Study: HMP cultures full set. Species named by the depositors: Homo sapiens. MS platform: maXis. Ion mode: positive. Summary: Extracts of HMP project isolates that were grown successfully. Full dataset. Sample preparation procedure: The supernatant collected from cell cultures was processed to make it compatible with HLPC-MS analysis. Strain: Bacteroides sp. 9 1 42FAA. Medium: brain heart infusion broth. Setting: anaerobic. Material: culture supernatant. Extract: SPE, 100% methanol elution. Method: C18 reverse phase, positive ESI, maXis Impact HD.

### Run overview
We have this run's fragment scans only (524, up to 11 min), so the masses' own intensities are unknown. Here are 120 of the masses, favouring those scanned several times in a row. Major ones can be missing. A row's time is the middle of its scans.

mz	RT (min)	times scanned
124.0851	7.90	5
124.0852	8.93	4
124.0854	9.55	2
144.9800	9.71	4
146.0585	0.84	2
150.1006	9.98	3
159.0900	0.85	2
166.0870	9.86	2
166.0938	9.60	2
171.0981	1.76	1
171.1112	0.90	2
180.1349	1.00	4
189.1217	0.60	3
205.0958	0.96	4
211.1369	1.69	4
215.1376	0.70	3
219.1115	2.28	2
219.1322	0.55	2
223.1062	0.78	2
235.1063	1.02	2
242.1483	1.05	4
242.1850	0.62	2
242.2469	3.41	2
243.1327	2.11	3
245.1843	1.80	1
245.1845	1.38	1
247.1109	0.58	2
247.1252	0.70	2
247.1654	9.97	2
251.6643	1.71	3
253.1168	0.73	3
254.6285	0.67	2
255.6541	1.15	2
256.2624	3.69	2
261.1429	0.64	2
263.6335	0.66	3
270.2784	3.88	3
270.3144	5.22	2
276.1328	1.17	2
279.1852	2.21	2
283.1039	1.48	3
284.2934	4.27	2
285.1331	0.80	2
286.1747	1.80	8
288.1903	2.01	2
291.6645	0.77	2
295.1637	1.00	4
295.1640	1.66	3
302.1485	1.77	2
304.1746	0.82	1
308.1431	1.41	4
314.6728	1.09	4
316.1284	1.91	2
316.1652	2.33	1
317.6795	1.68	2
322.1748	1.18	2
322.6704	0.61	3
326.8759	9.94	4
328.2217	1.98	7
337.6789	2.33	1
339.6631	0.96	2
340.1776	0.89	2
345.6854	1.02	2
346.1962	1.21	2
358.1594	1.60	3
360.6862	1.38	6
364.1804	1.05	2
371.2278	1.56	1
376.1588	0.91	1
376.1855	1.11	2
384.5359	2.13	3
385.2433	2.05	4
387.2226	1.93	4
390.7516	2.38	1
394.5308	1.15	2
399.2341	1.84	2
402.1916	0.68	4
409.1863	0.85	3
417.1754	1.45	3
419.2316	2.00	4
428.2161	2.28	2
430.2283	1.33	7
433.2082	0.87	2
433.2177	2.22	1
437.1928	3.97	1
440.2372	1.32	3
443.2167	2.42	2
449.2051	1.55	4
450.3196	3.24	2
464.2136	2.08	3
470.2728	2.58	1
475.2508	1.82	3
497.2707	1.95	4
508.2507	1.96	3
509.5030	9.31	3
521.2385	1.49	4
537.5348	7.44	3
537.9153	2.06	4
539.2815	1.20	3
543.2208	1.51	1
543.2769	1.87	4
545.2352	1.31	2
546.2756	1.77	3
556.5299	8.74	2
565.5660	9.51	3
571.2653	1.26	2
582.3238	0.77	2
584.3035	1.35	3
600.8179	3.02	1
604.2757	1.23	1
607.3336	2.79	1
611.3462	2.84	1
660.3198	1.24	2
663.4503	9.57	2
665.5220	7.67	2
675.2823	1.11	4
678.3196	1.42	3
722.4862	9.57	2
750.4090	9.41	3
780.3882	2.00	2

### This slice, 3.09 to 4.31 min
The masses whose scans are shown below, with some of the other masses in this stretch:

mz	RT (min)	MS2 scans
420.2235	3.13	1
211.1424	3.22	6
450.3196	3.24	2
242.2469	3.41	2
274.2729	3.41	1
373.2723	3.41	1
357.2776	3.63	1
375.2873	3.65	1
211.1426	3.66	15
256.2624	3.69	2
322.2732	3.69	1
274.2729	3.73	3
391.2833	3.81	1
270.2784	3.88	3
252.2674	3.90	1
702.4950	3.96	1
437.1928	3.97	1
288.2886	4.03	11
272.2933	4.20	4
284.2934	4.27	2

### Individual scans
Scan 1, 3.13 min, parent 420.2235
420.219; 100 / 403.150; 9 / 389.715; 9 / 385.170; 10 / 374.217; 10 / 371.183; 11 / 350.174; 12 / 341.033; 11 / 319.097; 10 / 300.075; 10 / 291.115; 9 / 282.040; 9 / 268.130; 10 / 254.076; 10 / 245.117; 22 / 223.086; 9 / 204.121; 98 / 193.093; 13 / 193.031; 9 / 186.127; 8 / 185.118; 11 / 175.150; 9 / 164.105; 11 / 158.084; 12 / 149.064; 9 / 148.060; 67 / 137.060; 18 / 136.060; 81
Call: Losses from the precursor: CH2O2 to 374.217.

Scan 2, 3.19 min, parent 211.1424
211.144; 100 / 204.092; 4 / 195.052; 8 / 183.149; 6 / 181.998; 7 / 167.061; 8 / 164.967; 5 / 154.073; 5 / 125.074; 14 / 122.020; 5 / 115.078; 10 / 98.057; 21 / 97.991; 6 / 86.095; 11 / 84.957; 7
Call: The ion is C11H19N2O2+. A better scan would help confirm this.

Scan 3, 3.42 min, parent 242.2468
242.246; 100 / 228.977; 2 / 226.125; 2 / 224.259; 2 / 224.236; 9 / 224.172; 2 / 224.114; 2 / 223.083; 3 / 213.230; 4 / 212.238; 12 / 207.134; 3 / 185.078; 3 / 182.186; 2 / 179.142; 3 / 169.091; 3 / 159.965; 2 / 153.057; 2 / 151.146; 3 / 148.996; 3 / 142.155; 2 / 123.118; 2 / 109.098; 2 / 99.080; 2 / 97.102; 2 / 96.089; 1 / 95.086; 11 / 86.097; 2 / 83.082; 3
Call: Ion C15H32NO+, likely [M+H]+ of C15H31NO; structure open.

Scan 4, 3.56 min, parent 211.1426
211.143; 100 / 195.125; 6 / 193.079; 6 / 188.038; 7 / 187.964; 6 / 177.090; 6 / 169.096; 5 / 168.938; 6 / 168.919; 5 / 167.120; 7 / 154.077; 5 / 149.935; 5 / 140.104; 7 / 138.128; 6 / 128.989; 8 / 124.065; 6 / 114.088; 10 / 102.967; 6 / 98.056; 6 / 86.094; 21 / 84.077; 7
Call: The ion is C11H19N2O2+. A better scan would help confirm this.

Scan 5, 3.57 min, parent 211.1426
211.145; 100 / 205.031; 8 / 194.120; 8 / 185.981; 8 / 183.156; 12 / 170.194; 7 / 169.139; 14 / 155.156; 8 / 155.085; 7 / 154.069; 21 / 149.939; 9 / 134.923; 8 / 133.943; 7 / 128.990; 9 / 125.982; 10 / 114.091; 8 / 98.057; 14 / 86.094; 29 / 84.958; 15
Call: The ion is C11H19N2O2+. A better scan would help confirm this.

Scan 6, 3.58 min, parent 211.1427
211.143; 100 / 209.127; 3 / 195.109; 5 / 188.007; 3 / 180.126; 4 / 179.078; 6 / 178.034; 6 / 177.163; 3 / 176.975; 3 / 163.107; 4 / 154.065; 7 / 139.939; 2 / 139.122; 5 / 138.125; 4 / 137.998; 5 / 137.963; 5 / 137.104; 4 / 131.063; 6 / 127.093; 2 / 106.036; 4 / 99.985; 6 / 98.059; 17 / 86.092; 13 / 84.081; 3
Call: The ion is C11H19N2O2+. A better scan would help confirm this.

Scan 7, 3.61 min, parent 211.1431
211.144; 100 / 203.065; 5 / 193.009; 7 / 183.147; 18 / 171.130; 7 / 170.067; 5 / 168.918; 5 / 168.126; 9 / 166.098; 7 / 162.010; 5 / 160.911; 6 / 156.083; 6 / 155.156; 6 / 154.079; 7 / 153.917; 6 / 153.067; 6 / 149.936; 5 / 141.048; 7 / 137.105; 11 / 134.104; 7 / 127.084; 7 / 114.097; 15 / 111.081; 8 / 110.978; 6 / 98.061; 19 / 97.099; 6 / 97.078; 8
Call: The ion is C11H19N2O2+. A better scan would help confirm this.

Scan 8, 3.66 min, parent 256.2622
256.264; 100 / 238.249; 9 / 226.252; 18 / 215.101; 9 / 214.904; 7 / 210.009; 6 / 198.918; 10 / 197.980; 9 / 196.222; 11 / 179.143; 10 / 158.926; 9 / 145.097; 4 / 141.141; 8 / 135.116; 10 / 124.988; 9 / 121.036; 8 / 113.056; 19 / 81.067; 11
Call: Losses from the precursor: CH2O to 226.252.

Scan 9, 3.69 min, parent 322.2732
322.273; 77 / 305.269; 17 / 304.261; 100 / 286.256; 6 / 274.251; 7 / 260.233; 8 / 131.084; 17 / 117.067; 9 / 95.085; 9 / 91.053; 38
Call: Ion C20H36NO2+, likely [M+H]+ of C20H35NO2; structure open.
Possible structures for C20H35NO2 [M+H]+ (probability): rosiptor, C=C1CCC2C(CN)C(C3(C)CCC(O)CC3CO)CCC12C (22%); none of these (78%)
Peak assignments: 95.085 C7H11+; 131.084 C10H11+; 274.251 C19H32N+ (CH4O2 lost); 304.261 C20H34NO+ (H2O lost); 305.269 C20H35NO+•; 322.273 C20H36NO2+ precursor

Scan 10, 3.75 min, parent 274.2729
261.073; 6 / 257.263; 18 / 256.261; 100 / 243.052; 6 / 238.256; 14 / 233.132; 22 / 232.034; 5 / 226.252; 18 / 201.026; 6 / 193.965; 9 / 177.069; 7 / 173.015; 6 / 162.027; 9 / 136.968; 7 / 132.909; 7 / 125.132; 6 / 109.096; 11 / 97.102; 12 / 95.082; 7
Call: Tentative formulas, best first: C16H36NO2+ 0.50. Losses from the precursor: H2O to 256.261.

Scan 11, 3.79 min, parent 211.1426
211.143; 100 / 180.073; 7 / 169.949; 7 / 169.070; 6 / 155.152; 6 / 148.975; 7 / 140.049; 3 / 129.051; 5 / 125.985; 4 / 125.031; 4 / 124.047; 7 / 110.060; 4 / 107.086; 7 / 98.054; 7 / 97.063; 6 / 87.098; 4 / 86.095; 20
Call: The ion is C11H19N2O2+. A better scan would help confirm this.

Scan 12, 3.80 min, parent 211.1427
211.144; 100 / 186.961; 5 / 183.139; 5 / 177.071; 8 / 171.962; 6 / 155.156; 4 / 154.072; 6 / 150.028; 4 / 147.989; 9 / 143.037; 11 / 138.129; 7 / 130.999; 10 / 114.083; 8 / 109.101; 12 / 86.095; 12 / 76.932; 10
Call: The ion is C11H19N2O2+. A better scan would help confirm this.

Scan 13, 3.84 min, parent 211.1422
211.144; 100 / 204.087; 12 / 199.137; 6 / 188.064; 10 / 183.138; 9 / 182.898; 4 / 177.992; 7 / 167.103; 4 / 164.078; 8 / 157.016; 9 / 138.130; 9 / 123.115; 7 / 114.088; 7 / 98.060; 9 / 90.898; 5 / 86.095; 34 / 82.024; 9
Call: Ion formula probably C11H19N2O2+. A better scan would help confirm this.

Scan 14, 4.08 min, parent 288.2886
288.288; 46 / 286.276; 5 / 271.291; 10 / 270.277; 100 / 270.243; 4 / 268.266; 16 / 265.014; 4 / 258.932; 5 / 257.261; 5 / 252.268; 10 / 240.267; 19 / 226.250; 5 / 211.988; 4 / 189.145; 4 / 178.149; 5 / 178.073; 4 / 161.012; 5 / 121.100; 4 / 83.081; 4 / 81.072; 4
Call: Ion C17H38NO2+, likely [M+H]+ of C17H37NO2; structure open.
Peak assignments: 121.100 C9H13+; 240.267 C16H34N+ (CH4O2 lost); 252.268 C17H34N+ (2 H2O lost); 270.277 C17H36NO+ (H2O lost); 288.288 C17H38NO2+ precursor

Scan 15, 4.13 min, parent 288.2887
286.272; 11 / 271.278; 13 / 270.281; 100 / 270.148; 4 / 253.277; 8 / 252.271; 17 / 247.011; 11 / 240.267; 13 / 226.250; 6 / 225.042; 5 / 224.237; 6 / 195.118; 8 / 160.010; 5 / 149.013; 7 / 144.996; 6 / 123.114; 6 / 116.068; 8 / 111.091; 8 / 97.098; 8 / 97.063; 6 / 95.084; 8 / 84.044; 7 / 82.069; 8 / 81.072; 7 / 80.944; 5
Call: The ion is C17H38NO2+. A better scan would help confirm this.

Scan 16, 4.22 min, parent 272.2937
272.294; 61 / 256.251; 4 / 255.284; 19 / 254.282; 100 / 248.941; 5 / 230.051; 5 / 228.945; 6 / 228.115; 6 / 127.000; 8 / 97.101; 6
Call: Tentatively the lipid SPB 17:0;O (C17H37NO, [M+H]+).
Peak assignments: 97.101 C7H13+; 254.282 C17H36N+ (H2O lost); 272.294 C17H38NO+ precursor

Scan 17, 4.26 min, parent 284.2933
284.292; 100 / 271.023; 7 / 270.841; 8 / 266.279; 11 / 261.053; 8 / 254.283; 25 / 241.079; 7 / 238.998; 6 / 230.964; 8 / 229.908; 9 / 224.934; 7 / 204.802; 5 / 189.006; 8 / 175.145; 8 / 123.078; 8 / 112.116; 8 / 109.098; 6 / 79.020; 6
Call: The ion is C18H38NO+. A better scan would help confirm this.

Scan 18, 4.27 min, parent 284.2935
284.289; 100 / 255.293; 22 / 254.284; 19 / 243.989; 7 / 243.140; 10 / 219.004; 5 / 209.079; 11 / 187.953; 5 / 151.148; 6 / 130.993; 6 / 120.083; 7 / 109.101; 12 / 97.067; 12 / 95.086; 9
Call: No confident match or formula.

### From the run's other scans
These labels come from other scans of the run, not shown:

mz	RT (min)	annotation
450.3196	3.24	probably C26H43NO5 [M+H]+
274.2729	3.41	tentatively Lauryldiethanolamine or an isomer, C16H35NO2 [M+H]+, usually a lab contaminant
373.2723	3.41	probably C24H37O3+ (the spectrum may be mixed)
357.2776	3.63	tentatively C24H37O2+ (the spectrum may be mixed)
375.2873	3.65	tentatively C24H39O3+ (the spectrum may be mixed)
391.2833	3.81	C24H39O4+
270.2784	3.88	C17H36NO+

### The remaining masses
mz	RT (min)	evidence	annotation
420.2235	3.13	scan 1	unknown
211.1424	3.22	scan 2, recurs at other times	probably C11H19N2O2+ (perhaps background, or a peak's tail)
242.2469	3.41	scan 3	probably C15H31NO [M+H]+
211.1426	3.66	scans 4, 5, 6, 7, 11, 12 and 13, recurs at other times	probably C11H19N2O2+ (perhaps background, or a peak's tail)
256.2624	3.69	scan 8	unknown
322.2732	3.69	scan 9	probably C20H35NO2 [M+H]+
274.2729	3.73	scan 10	unknown
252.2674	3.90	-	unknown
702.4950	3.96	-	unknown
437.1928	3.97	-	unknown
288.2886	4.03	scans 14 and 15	probably C17H37NO2 [M+H]+
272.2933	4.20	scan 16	tentatively SPB 17:0;O, C17H37NO [M+H]+
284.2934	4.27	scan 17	probably C18H38NO+